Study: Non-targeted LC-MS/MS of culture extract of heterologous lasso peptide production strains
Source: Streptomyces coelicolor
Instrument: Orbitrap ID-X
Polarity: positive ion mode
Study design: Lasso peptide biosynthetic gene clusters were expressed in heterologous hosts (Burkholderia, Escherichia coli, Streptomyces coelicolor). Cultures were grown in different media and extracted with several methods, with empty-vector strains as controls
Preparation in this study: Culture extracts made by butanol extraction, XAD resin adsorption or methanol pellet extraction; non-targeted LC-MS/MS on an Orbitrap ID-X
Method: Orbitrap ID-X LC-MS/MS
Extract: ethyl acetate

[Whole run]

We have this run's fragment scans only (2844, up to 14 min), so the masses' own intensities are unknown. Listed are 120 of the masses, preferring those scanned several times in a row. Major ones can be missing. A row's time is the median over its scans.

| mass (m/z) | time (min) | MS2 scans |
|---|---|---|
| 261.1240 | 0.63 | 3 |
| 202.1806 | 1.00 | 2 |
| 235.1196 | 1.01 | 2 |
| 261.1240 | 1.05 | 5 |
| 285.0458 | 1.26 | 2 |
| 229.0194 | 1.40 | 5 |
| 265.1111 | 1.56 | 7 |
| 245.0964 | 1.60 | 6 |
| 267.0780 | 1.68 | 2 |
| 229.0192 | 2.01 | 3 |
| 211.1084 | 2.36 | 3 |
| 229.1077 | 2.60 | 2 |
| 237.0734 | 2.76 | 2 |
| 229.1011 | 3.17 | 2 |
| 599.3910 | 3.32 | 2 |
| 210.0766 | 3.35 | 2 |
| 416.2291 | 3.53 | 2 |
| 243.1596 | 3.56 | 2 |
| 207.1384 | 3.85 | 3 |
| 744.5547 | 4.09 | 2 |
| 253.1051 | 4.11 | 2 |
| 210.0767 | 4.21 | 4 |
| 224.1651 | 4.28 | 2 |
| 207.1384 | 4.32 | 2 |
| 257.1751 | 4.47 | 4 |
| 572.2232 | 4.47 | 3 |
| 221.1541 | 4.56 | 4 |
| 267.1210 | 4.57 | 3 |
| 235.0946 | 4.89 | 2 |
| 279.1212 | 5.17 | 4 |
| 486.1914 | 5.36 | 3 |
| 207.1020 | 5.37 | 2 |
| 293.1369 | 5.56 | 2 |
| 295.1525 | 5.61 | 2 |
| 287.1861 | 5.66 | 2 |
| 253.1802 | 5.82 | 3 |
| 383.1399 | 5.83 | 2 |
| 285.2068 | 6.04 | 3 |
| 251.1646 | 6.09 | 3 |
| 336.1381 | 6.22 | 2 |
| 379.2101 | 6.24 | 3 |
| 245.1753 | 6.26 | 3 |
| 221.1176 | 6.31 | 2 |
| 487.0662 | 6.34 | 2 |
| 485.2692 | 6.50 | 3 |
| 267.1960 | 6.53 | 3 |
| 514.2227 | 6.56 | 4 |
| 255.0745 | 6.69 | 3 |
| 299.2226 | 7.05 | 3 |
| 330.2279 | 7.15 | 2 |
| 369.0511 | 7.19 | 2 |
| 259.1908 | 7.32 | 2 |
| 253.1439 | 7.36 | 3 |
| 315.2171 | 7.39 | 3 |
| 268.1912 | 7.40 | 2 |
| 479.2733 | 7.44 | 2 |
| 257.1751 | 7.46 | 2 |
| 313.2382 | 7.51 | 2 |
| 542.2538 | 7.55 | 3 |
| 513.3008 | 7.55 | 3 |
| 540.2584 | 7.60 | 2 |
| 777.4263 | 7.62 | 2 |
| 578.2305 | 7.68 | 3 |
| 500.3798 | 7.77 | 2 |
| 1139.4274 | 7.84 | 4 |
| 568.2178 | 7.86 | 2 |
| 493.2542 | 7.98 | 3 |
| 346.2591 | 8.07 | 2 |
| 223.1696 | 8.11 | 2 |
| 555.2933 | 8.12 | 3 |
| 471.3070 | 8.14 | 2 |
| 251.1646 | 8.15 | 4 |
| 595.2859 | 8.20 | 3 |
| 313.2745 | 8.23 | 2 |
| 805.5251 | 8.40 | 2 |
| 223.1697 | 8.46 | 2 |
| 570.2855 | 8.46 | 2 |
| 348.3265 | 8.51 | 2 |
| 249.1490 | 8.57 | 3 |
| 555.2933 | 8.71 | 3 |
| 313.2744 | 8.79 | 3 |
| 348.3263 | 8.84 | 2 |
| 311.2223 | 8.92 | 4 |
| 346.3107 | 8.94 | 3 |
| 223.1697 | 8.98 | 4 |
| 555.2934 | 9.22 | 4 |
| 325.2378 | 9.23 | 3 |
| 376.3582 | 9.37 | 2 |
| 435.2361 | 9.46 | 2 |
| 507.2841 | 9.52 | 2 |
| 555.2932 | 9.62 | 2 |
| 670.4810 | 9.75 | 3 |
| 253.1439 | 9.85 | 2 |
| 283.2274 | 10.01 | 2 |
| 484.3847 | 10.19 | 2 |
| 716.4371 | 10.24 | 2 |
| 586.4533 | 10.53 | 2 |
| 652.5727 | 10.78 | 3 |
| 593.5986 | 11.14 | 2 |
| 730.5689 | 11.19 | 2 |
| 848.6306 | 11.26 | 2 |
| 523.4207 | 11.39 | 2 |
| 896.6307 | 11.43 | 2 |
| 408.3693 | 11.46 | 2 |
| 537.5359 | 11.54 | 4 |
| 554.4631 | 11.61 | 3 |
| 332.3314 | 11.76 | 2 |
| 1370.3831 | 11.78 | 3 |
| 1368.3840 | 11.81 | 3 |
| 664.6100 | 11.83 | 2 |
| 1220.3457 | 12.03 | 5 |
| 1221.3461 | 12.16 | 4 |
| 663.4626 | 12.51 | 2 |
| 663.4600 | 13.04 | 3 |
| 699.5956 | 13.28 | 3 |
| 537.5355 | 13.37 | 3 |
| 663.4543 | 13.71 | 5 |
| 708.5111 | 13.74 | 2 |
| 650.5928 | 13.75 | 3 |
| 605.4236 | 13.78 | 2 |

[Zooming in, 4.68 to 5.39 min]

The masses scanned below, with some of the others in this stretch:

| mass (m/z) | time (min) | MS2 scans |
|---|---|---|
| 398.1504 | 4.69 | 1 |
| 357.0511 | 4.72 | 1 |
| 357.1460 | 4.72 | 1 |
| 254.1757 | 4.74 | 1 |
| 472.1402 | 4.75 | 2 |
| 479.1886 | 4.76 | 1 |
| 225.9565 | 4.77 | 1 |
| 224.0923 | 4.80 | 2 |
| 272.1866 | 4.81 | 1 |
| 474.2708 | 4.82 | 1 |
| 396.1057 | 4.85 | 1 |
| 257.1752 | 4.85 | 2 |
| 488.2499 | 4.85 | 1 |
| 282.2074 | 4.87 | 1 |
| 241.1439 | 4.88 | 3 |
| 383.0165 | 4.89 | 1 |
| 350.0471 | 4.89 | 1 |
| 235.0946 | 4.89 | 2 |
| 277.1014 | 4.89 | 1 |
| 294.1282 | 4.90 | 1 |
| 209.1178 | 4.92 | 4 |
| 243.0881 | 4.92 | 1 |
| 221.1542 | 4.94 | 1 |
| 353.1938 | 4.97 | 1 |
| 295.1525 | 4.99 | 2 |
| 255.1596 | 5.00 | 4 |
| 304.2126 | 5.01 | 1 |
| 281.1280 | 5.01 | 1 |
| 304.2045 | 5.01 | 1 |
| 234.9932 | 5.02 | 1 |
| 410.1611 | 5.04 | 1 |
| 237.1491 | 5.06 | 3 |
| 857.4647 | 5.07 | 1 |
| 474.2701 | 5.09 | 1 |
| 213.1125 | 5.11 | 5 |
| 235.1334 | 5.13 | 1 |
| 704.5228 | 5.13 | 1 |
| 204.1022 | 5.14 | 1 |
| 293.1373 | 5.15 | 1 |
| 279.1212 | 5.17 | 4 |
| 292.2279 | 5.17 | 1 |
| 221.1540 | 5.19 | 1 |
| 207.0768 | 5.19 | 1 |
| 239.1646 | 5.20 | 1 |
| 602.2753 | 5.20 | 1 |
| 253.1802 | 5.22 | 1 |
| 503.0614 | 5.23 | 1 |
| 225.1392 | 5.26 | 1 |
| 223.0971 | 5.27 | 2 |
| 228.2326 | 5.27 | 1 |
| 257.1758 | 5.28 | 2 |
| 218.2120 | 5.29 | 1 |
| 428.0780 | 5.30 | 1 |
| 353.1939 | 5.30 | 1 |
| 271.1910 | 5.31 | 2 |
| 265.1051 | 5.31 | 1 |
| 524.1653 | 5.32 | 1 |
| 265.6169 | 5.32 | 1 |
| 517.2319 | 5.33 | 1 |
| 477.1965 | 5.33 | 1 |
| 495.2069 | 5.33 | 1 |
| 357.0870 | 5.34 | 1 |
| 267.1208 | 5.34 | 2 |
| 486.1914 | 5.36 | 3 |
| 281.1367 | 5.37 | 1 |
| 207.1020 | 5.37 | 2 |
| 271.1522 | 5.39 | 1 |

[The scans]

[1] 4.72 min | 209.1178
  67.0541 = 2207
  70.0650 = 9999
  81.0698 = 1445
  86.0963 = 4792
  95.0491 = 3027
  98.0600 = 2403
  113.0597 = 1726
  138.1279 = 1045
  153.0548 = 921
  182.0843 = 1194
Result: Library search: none. Formula: undetermined. By mass alone: 153.0548 C8H9O3+, 113.0597 C6H9O2+, 95.0491 C6H7O+, 86.0963 C5H12N+, 81.0698 C6H9+, 70.0650 C4H8N+, 67.0541 C5H7+.

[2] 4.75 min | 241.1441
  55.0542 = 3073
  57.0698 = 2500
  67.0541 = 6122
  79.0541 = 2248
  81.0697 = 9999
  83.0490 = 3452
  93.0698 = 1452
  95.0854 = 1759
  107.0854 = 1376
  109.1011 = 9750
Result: Composition C13H21O4+; not identified further. Confidence 0.99.
Annotated peaks:
- 55.0542: C4H7+
- 57.0698: C4H9+
- 67.0541: C5H7+
- 79.0541: C6H7+
- 81.0697: C6H9+
- 83.0490: C5H7O+
- 93.0698: C7H9+
- 95.0854: C7H11+
- 107.0854: C8H11+
- 109.1011: C8H13+

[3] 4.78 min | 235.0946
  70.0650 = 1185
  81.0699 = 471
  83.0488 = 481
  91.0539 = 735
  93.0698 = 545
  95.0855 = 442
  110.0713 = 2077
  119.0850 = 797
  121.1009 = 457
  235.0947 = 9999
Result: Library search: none. Ranked ion formulas (unconfirmed): C9H11N6O2+, score 0.33. By mass alone: 121.1009 C9H13+, 119.0850 C9H11+, 110.0713 C5H8N3+, 95.0855 C7H11+, 93.0698 C7H9+, 91.0539 C7H7+, 83.0488 C5H7O+, 81.0699 C6H9+, 70.0650 C4H8N+.

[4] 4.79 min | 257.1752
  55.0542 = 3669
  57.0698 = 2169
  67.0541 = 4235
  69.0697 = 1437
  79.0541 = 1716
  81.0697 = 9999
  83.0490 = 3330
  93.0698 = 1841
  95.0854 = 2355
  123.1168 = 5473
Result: Composition C14H25O4+; not identified further. Confidence 1.00.
Annotated peaks:
- 55.0542: C4H7+
- 57.0698: C4H9+
- 67.0541: C5H7+
- 69.0697: C5H9+
- 79.0541: C6H7+
- 81.0697: C6H9+
- 83.0490: C5H7O+
- 93.0698: C7H9+
- 95.0854: C7H11+
- 123.1168: C9H15+

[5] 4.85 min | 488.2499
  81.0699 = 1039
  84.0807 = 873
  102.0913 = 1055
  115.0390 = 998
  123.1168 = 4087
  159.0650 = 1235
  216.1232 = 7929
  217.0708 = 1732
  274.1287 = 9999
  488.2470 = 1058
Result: Tentative composition C23H38NO10+. Confidence 0.69.
Annotated peaks:
- 81.0699: C6H9+
- 84.0807: C5H10N+
- 102.0913: C5H12NO+
- 115.0390: C5H7O3+
- 123.1168: C9H15+
- 159.0650: C7H11O4+
- 216.1232: C10H18NO4+
- 217.0708: C9H13O6+
- 274.1287: C12H20NO6+
- 488.2470: C23H38NO10+ (precursor)

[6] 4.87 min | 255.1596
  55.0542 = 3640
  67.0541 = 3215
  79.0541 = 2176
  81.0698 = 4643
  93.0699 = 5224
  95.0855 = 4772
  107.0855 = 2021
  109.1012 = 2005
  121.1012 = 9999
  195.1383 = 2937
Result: Composition C14H23O4+; not identified further. Confidence 0.99.
Annotated peaks:
- 55.0542: C4H7+
- 67.0541: C5H7+
- 79.0541: C6H7+
- 81.0698: C6H9+
- 93.0699: C7H9+
- 95.0855: C7H11+
- 107.0855: C8H11+
- 109.1012: C8H13+
- 121.1012: C9H13+
- 195.1383: C12H19O2+ (loss of C2H4O2)

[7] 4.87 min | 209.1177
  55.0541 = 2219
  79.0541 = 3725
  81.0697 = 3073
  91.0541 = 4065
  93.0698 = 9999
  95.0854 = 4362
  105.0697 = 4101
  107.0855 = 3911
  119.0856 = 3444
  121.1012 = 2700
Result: Composition C12H17O3+; not identified further. Confidence 0.99.
Annotated peaks:
- 55.0541: C4H7+
- 79.0541: C6H7+
- 81.0697: C6H9+
- 91.0541: C7H7+
- 93.0698: C7H9+
- 95.0854: C7H11+
- 105.0697: C8H9+
- 107.0855: C8H11+
- 119.0856: C9H11+ (loss of C3H6O3)
- 121.1012: C9H13+ (loss of C3H4O3)

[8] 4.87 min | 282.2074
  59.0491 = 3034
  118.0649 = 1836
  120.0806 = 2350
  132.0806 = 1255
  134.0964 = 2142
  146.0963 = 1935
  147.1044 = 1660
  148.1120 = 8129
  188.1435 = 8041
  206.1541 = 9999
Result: C16H28NO3+; most likely C16H27NO3 as [M+H]+. No structure assigned. Confidence 0.96. Class: Benzene and substituted derivatives.
Annotated peaks:
- 59.0491: C3H7O+
- 118.0649: C8H8N+
- 120.0806: C8H10N+
- 132.0806: C9H10N+
- 134.0964: C9H12N+
- 146.0963: C10H12N+
- 147.1044: C10H13N+•
- 148.1120: C10H14N+
- 188.1435: C13H18N+
- 206.1541: C13H20NO+ (loss of C3H8O2)

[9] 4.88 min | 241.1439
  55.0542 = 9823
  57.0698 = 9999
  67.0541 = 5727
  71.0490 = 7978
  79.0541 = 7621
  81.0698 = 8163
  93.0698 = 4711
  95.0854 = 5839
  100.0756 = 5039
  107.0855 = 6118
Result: C13H21O4+; most likely C13H20O4 as [M+H]+. No structure assigned. Confidence 0.92.
Annotated peaks:
- 55.0542: C4H7+
- 57.0698: C4H9+
- 67.0541: C5H7+
- 71.0490: C4H7O+
- 79.0541: C6H7+
- 81.0698: C6H9+
- 93.0698: C7H9+
- 95.0854: C7H11+
- 107.0855: C8H11+

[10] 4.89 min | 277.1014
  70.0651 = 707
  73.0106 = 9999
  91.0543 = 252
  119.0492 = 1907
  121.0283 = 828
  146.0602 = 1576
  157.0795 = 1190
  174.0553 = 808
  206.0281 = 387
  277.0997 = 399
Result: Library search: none. Ranked ion formulas (unconfirmed): C14H17N2O2S+, score 0.89. If right, neutral C14H16N2O2S, [M+H]+. If C14H17N2O2S+: assigned product ions: 174.0553 C10H8NO2+, 157.0795 C7H13N2S+, 146.0602 C9H8NO+, 121.0283 C7H5O2+, 119.0492 C8H7O+, 73.0106 C3H5S+, 70.0651 C4H8N+.

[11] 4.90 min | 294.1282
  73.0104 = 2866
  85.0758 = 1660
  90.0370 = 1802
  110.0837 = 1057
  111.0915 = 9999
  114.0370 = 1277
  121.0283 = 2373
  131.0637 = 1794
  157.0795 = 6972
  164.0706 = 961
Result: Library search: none. Ranked ion formulas (unconfirmed): C14H20N3O2S+, score 0.25. By mass alone: 111.0915 C6H11N2+, 85.0758 C4H9N2+.

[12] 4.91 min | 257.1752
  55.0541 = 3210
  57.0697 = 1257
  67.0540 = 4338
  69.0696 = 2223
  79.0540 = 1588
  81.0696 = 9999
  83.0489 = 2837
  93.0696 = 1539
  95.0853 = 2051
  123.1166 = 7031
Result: C14H25O4+; most likely C14H24O4 as [M+H]+. No structure assigned. Confidence 0.93.
Annotated peaks:
- 55.0541: C4H7+
- 57.0697: C4H9+
- 67.0540: C5H7+
- 69.0696: C5H9+
- 79.0540: C6H7+
- 81.0696: C6H9+
- 83.0489: C5H7O+
- 93.0696: C7H9+
- 95.0853: C7H11+
- 123.1166: C9H15+

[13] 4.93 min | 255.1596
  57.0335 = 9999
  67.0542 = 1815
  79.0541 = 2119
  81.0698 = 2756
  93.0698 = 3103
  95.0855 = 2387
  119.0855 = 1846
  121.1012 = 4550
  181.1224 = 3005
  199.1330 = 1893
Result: Composition C14H23O4+; not identified further. Confidence 0.99.
Annotated peaks:
- 57.0335: C3H5O+
- 67.0542: C5H7+
- 79.0541: C6H7+
- 81.0698: C6H9+
- 93.0698: C7H9+
- 95.0855: C7H11+
- 119.0855: C9H11+
- 121.1012: C9H13+
- 181.1224: C11H17O2+ (loss of C3H6O2)
- 199.1330: C11H19O3+ (loss of C3H4O)

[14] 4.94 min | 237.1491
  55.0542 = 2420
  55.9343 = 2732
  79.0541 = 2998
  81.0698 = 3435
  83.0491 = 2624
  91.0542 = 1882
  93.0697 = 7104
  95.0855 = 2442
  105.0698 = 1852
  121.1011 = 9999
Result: Composition C14H21O3+; not identified further. Confidence 0.99.
Annotated peaks:
- 55.0542: C4H7+
- 79.0541: C6H7+
- 81.0698: C6H9+
- 83.0491: C5H7O+
- 91.0542: C7H7+
- 93.0697: C7H9+
- 95.0855: C7H11+
- 105.0698: C8H9+
- 121.1011: C9H13+

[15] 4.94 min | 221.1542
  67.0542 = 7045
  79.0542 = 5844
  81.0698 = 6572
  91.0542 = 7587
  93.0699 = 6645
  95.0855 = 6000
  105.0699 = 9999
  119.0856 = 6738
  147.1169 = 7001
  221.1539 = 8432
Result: Composition C14H21O2+; not identified further. Confidence 1.00.
Annotated peaks:
- 67.0542: C5H7+
- 79.0542: C6H7+
- 81.0698: C6H9+
- 91.0542: C7H7+
- 93.0699: C7H9+
- 95.0855: C7H11+
- 105.0699: C8H9+
- 119.0856: C9H11+
- 147.1169: C11H15+ (loss of C3H6O2)
- 221.1539: C14H21O2+ (precursor)

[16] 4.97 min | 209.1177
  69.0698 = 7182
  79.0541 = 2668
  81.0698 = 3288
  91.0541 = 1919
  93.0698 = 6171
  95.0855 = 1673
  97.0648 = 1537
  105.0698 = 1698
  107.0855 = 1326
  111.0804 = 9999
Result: Composition C12H17O3+; not identified further. Confidence 0.99.
Annotated peaks:
- 69.0698: C5H9+
- 79.0541: C6H7+
- 81.0698: C6H9+
- 91.0541: C7H7+
- 93.0698: C7H9+
- 95.0855: C7H11+
- 97.0648: C6H9O+
- 105.0698: C8H9+
- 107.0855: C8H11+
- 111.0804: C7H11O+ (loss of C5H6O2)

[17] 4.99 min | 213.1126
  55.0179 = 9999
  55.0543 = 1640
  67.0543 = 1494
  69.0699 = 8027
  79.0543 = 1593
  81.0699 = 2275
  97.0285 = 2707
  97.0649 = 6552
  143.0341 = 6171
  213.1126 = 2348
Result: Composition C11H17O4+; not identified further. Confidence 1.00.
Annotated peaks:
- 55.0179: C3H3O+
- 55.0543: C4H7+
- 67.0543: C5H7+
- 69.0699: C5H9+
- 79.0543: C6H7+
- 81.0699: C6H9+
- 97.0285: C5H5O2+
- 97.0649: C6H9O+
- 143.0341: C6H7O4+ (loss of C5H10)
- 213.1126: C11H17O4+ (precursor)

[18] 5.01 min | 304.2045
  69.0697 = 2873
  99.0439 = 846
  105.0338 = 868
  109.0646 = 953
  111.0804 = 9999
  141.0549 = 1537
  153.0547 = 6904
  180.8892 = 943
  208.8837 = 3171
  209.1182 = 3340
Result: Composition C20H27NNa+; not identified further. This ion alone may not settle the call. Confidence 0.92.
Annotated peaks:
- 69.0697: C5H9+
- 141.0549: C8H8NNa+•
- 153.0547: C9H8NNa+•
- 209.1182: C13H16NNa+•

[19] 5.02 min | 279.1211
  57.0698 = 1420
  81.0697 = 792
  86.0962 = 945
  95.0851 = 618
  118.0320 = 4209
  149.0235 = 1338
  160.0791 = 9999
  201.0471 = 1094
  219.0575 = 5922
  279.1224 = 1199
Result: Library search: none. Formula: undetermined. By mass alone: 95.0851 C7H11+, 86.0962 C5H12N+, 81.0697 C6H9+, 57.0698 C4H9+.

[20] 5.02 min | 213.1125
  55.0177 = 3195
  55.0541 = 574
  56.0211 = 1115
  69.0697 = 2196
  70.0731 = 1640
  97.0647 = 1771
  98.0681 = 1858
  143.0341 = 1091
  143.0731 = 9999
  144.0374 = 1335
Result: C11H17O4+; most likely C11H16O4 as [M+H]+. No structure assigned. Much of the strong signal is not assigned to this ion.

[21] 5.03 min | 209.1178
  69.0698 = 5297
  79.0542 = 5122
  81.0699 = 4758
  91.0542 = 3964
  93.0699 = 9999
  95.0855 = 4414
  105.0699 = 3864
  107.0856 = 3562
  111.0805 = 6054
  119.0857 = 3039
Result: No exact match. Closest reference: Dodecanedioic acid, O=C(O)CCCCCCCCCCC(=O)O ([M+H-H2O]+ 213.1485), shifted by -4.0313 (-H4). 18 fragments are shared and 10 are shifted. Ion formula C12H17O3+. The scaffold is a hypothesis.
Annotated peaks:
- 69.0698: C5H9+
- 79.0542: C6H7+
- 81.0699: C6H9+
- 91.0542: C7H7+
- 93.0699: C7H9+
- 95.0855: C7H11+
- 105.0699: C8H9+
- 107.0856: C8H11+
- 111.0805: C7H11O+ (loss of C5H6O2)
- 119.0857: C9H11+ (loss of C3H6O3)

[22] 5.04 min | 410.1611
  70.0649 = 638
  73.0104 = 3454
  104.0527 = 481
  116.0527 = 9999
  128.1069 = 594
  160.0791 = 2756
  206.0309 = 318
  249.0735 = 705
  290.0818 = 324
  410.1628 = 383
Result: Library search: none. Formula: undetermined. By mass alone: 128.1069 C7H14NO+, 70.0649 C4H8N+.

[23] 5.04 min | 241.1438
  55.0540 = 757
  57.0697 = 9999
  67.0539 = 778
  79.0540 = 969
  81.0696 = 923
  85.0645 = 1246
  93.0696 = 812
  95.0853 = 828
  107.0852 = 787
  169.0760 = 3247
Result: C13H21O4+; most likely C13H20O4 as [M+H]+. No structure assigned. Confidence 0.92.
Annotated peaks:
- 55.0540: C4H7+
- 57.0697: C4H9+
- 67.0539: C5H7+
- 79.0540: C6H7+
- 81.0696: C6H9+
- 85.0645: C5H9O+
- 93.0696: C7H9+
- 95.0853: C7H11+
- 107.0852: C8H11+
Chance of each structure for C13H20O4 [M+H]+:
- CC(C)CC(=O)C1=C(O)C(CC(C)C)OC1=O (0.07)
- COC1=C(C(=O)CC(C)C)C(=O)C(O)C1(C)C (0.05)
- not listed (0.88)

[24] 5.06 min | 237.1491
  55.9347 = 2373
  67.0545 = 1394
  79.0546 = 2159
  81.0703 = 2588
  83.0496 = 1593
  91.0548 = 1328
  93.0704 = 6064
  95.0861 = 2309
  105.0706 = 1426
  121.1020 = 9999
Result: Composition C14H21O3+; not identified further. Confidence 0.99.
Annotated peaks:
- 67.0545: C5H7+
- 79.0546: C6H7+
- 81.0703: C6H9+
- 83.0496: C5H7O+
- 91.0548: C7H7+
- 93.0704: C7H9+
- 95.0861: C7H11+
- 105.0706: C8H9+
- 121.1020: C9H13+

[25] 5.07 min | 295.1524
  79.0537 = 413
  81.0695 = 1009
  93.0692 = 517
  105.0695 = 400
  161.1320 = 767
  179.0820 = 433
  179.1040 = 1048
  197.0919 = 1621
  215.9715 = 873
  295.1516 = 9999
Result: Tentative composition C14H24NaO5+. This ion alone may not settle the call. Confidence 0.80.
Annotated peaks:
- 79.0537: C6H7+
- 81.0695: C6H9+
- 93.0692: C7H9+
- 105.0695: C8H9+
- 161.1320: C12H17+
- 179.1040: C9H16NaO2+
- 295.1516: C14H24NaO5+ (precursor)

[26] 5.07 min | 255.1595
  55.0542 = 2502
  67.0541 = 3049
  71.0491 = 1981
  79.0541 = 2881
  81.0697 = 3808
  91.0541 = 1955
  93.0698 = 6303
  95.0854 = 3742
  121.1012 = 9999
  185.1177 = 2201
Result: Composition C14H23O4+; not identified further. Confidence 1.00.
Annotated peaks:
- 55.0542: C4H7+
- 67.0541: C5H7+
- 71.0491: C4H7O+
- 79.0541: C6H7+
- 81.0697: C6H9+
- 91.0541: C7H7+
- 93.0698: C7H9+
- 95.0854: C7H11+
- 121.1012: C9H13+
- 185.1177: C10H17O3+ (loss of C4H6O)

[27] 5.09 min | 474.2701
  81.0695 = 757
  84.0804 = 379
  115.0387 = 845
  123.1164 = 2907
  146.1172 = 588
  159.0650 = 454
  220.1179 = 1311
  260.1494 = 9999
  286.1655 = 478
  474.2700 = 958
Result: C23H40NO9+; most likely C23H39NO9 as [M+H]+. No structure assigned. Confidence 0.94. Class: Carboxylic acids and derivatives.
Annotated peaks:
- 81.0695: C6H9+
- 115.0387: C5H7O3+
- 123.1164: C9H15+
- 146.1172: C7H16NO2+
- 159.0650: C7H11O4+
- 220.1179: C9H18NO5+
- 260.1494: C12H22NO5+
- 286.1655: C14H24NO5+
- 474.2700: C23H40NO9+ (precursor)
Chance of each structure for C23H39NO9 [M+H]+:
- COC(=O)CCC(=O)OCCOCCN1C(C)(C)CC(OC(=O)CCC(=O)OC)CC1(C)C (in silico) (0.22)
- not listed (0.78)

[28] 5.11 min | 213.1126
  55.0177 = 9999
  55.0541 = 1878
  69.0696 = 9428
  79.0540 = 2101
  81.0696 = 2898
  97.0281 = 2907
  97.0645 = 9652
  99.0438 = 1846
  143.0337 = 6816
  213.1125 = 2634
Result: Composition C11H17O4+; not identified further. Confidence 1.00.
Annotated peaks:
- 55.0177: C3H3O+
- 55.0541: C4H7+
- 69.0696: C5H9+
- 79.0540: C6H7+
- 81.0696: C6H9+
- 97.0281: C5H5O2+
- 97.0645: C6H9O+
- 99.0438: C5H7O2+
- 143.0337: C6H7O4+ (loss of C5H10)
- 213.1125: C11H17O4+ (precursor)

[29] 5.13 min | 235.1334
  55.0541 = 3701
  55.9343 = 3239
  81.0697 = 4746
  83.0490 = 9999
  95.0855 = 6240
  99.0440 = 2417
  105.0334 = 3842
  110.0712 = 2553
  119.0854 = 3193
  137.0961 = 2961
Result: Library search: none. Formula: undetermined. By mass alone: 137.0961 C9H13O+, 119.0854 C9H11+, 99.0440 C5H7O2+, 95.0855 C7H11+, 83.0490 C5H7O+, 81.0697 C6H9+, 55.0541 C4H7+.

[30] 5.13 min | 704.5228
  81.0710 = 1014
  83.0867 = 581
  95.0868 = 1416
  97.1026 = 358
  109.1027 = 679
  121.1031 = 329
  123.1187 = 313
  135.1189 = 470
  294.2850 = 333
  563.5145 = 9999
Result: Composition C38H75NO8P+; not identified further. Confidence 0.91. Class: Glycerophospholipids.
Annotated peaks:
- 563.5145: C33H72O4P+

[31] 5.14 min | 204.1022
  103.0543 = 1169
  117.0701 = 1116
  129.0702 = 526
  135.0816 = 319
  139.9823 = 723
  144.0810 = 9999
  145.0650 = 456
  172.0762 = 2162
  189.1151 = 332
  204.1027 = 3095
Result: Composition C12H14NO2+; not identified further. Confidence 1.00.
Annotated peaks:
- 103.0543: C8H7+
- 117.0701: C9H9+ (loss of C3H5NO2)
- 129.0702: C10H9+ (loss of C2H5NO2)
- 144.0810: C10H10N+ (loss of C2H4O2)
- 145.0650: C10H9O+ (loss of C2H5NO)
- 172.0762: C11H10NO+ (loss of CH4O)
- 204.1027: C12H14NO2+ (precursor)

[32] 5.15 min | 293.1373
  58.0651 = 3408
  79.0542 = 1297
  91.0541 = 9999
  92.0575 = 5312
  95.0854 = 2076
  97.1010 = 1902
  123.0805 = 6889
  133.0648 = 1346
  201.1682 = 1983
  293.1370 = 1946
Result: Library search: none. Formula: undetermined. By mass alone: 123.0805 C8H11O+, 97.1010 C7H13+, 95.0854 C7H11+, 91.0541 C7H7+, 79.0542 C6H7+, 58.0651 C3H8N+.

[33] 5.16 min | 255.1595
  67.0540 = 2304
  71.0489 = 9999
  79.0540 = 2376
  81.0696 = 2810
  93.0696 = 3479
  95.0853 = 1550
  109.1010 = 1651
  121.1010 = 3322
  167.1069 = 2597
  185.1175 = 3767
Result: C14H23O4+; most likely C14H22O4 as [M+H]+. No structure assigned. Confidence 0.82.
Annotated peaks:
- 67.0540: C5H7+
- 71.0489: C4H7O+
- 79.0540: C6H7+
- 81.0696: C6H9+
- 93.0696: C7H9+
- 95.0853: C7H11+
- 109.1010: C8H13+
- 121.1010: C9H13+
- 167.1069: C10H15O2+ (loss of C4H8O2)
- 185.1175: C10H17O3+ (loss of C4H6O)

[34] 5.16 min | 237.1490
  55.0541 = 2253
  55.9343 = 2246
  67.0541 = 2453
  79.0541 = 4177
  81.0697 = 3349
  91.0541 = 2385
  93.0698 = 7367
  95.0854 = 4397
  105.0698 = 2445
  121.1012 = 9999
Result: Composition C14H21O3+; not identified further. Confidence 1.00.
Annotated peaks:
- 55.0541: C4H7+
- 67.0541: C5H7+
- 79.0541: C6H7+
- 81.0697: C6H9+
- 91.0541: C7H7+
- 93.0698: C7H9+
- 95.0854: C7H11+
- 105.0698: C8H9+
- 121.1012: C9H13+

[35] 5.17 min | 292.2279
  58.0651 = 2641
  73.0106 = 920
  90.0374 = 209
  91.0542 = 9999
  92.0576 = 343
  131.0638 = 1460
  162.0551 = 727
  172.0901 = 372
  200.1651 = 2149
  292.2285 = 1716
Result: C18H30NO2+; most likely C18H30NO2 as [M]+. No structure assigned. Confidence 0.90. Class: Benzene and substituted derivatives.
Annotated peaks:
- 58.0651: C3H8N+
- 91.0542: C7H7+
- 200.1651: C11H22NO2+ (loss of C7H8)
- 292.2285: C18H30NO2+ (precursor)
Chance of each structure for C18H30NO2 [M]+:
- C[N+](C)(CCCCCCCCC(=O)O)Cc1ccccc1 (in silico) (0.13)
- not listed (0.87)

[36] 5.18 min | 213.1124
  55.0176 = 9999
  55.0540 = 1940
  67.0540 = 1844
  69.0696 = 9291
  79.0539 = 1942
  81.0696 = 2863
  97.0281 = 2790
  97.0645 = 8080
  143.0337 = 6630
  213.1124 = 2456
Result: Composition C11H17O4+; not identified further. Confidence 1.00.
Annotated peaks:
- 55.0176: C3H3O+
- 55.0540: C4H7+
- 67.0540: C5H7+
- 69.0696: C5H9+
- 79.0539: C6H7+
- 81.0696: C6H9+
- 97.0281: C5H5O2+
- 97.0645: C6H9O+
- 143.0337: C6H7O4+ (loss of C5H10)
- 213.1124: C11H17O4+ (precursor)

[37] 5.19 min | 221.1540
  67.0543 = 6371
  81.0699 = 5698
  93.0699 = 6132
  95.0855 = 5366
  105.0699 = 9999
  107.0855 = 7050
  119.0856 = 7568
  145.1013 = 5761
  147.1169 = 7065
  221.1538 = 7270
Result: Composition C14H21O2+; not identified further. Confidence 1.00.
Annotated peaks:
- 67.0543: C5H7+
- 81.0699: C6H9+
- 93.0699: C7H9+
- 95.0855: C7H11+
- 105.0699: C8H9+
- 107.0855: C8H11+
- 119.0856: C9H11+
- 145.1013: C11H13+ (loss of C3H8O2)
- 147.1169: C11H15+ (loss of C3H6O2)
- 221.1538: C14H21O2+ (precursor)

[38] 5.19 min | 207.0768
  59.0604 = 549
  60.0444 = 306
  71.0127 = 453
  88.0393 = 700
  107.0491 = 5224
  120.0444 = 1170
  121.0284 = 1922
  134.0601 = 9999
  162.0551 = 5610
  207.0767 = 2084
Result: C10H11N2O3+; most likely C10H10N2O3 as [M+H]+. No structure assigned. Confidence 0.98.
Annotated peaks:
- 59.0604: C2H7N2+
- 71.0127: C3H3O2+
- 88.0393: C3H6NO2+
- 107.0491: C7H7O+
- 120.0444: C7H6NO+ (loss of C3H5NO2)
- 121.0284: C7H5O2+ (loss of C3H6N2O)
- 134.0601: C8H8NO+ (loss of C2H3NO2)
- 162.0551: C9H8NO2+ (loss of CH3NO)
- 207.0767: C10H11N2O3+ (precursor)
Chance of each structure for C10H10N2O3 [M+H]+:
- Spoxazomicin D, NC(=O)C1COC(c2ccccc2O)=N1 (0.31)
- O=C(O)C1CN=C(c2ccc(O)cc2)N1 (0.11)
- O=C(O)C1CN=C(c2ccccc2O)N1 (0.07)
- 4-[(2-hydroxyphenyl)methylideneamino]-1,2-oxazolidin-3-one, O=C1NOCC1N=Cc1ccccc1O (0.05)
- NC(=O)C1COC(c2ccc(O)cc2)=N1 (in silico) (0.03)
- not listed (0.43)

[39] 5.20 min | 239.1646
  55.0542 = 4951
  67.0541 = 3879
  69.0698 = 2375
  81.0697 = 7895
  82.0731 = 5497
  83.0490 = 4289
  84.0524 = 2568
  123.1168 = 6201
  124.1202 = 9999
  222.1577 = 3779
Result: Composition C14H23O3+; not identified further. Confidence 0.95.
Annotated peaks:
- 55.0542: C4H7+
- 67.0541: C5H7+
- 69.0698: C5H9+
- 81.0697: C6H9+
- 83.0490: C5H7O+
- 123.1168: C9H15+
Chance of each structure for C14H22O3 [M+H]+:
- Appenolide C, CCC(O)CCCCC=CC1=C(C)C(=O)OC1 (0.08)
- rumphellolide I, CC1(C)CC2C3CCC(O)C(C)(O3)C(=O)CC21 (0.08)
- geranyl acetoacetate, CC(=O)CC(=O)OCC=C(C)CCC=C(C)C (0.05)
- not listed (0.79)

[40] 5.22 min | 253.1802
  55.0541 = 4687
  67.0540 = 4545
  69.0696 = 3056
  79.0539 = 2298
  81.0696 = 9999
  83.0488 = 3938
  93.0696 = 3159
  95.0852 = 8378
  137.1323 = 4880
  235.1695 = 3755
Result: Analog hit: b-Caryophyllene oxide | C=C1CCC2OC2(C)CCC2C1CC2(C)C | [M+H]+ | delta +31.9898 | +O2. 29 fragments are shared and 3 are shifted. Likely C15H24O3, observed as [M+H]+. Most simply two more oxygens, position undetermined. The formula is firmer than the structure.
Annotated peaks:
- 55.0541: C4H7+
- 67.0540: C5H7+
- 69.0696: C5H9+
- 79.0539: C6H7+
- 81.0696: C6H9+
- 83.0488: C5H7O+
- 93.0696: C7H9+
- 95.0852: C7H11+
- 137.1323: C10H17+
- 235.1695: C15H23O2+ (loss of H2O)

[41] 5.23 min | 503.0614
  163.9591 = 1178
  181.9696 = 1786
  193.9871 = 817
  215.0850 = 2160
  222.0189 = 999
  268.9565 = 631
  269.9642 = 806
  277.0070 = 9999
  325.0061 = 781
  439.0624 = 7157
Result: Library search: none. Ranked ion formulas (unconfirmed): C18H19N2O13S+, score 0.09.

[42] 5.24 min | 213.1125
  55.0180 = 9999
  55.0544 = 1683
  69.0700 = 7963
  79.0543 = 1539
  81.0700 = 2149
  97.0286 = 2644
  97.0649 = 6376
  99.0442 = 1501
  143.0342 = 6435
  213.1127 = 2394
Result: Composition C11H17O4+; not identified further. Confidence 1.00.
Annotated peaks:
- 55.0180: C3H3O+
- 55.0544: C4H7+
- 69.0700: C5H9+
- 79.0543: C6H7+
- 81.0700: C6H9+
- 97.0286: C5H5O2+
- 97.0649: C6H9O+
- 99.0442: C5H7O2+
- 143.0342: C6H7O4+ (loss of C5H10)
- 213.1127: C11H17O4+ (precursor)

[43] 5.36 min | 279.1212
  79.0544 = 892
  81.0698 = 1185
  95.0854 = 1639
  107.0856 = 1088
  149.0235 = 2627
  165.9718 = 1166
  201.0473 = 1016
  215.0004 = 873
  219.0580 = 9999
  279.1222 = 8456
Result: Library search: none. Formula: undetermined. By mass alone: 107.0856 C8H11+, 95.0854 C7H11+, 81.0698 C6H9+, 79.0544 C6H7+.

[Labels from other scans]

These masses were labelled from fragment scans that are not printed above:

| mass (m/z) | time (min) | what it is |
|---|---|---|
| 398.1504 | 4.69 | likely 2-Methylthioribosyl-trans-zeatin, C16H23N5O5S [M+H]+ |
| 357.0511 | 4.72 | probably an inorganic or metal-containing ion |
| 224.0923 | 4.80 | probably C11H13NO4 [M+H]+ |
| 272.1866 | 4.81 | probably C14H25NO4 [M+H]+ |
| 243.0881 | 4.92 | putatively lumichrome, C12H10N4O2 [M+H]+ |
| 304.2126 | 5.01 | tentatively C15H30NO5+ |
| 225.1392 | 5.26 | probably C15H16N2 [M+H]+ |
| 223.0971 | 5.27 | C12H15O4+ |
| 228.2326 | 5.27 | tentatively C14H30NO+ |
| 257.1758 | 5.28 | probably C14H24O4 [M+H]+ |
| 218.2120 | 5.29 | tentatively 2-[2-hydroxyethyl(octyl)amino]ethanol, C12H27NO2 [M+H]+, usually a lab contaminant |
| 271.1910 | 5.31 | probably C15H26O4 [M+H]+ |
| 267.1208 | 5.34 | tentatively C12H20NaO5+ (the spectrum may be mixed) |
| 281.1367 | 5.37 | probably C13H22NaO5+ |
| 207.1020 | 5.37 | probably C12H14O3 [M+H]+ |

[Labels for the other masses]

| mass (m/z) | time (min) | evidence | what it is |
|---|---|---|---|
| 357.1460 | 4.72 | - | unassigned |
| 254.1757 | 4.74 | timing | probably [M+H-H2O]+ of the molecule that gives 272.1866 (C14H25NO4) |
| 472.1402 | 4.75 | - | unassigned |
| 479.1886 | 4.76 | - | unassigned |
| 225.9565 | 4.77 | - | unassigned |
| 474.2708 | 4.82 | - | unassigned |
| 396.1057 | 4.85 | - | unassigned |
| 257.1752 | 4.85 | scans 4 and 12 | probably C14H24O4 [M+H]+ |
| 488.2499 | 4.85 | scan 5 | tentatively C23H38NO10+ |
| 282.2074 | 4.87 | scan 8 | probably C16H27NO3 [M+H]+ |
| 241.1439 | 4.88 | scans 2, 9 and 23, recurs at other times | probably C13H20O4 [M+H]+ (perhaps background, or a peak's tail) |
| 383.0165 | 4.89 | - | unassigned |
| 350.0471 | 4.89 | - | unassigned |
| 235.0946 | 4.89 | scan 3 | unassigned |
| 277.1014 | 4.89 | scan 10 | unassigned |
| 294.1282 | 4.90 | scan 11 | unassigned |
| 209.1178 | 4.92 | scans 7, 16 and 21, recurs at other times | C12H17O3+ (perhaps background, or a peak's tail) |
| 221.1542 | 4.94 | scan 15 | C14H21O2+ |
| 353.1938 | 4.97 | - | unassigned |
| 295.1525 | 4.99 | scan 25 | tentatively C14H24NaO5+ |
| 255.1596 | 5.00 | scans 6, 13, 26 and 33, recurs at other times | probably C14H22O4 [M+H]+ (perhaps background, or a peak's tail) |
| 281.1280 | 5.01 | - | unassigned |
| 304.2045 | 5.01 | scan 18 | probably C20H27NNa+ |
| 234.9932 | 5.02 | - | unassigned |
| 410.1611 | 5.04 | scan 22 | unassigned |
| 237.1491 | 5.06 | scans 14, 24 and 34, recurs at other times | C14H21O3+ (perhaps background, or a peak's tail) |
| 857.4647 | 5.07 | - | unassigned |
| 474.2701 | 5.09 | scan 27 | probably C23H39NO9 [M+H]+ |
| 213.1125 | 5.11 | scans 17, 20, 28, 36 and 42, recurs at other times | probably C11H16O4 [M+H]+ (the spectrum may be mixed) (perhaps background, or a peak's tail) |
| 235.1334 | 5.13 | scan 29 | unassigned |
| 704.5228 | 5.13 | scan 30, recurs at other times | C38H75NO8P+ (perhaps background, or a peak's tail) |
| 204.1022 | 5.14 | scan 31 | C12H14NO2+ |
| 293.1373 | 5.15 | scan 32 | unassigned |
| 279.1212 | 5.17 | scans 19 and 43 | unassigned |
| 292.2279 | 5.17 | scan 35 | probably C18H30NO2 [M]+ |
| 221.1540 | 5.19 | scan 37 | C14H21O2+ |
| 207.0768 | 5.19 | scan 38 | probably C10H10N2O3 [M+H]+ |
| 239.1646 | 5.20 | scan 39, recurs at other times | C14H23O3+ (perhaps background, or a peak's tail) |
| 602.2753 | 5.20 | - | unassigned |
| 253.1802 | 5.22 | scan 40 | probably C15H24O3 [M+H]+ |
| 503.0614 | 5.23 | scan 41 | unassigned |
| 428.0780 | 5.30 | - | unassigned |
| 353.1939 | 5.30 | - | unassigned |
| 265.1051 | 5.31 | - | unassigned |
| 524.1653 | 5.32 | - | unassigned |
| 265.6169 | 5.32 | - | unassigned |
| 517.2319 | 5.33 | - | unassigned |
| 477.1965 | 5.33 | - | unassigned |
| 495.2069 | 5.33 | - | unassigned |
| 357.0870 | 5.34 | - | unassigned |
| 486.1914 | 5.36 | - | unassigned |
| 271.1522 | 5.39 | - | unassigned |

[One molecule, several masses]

- At 4.81 min, 2 masses probably come from one molecule, C14H25NO4: 272.1866 [M+H]+ and 254.1757 [M+H-H2O]+.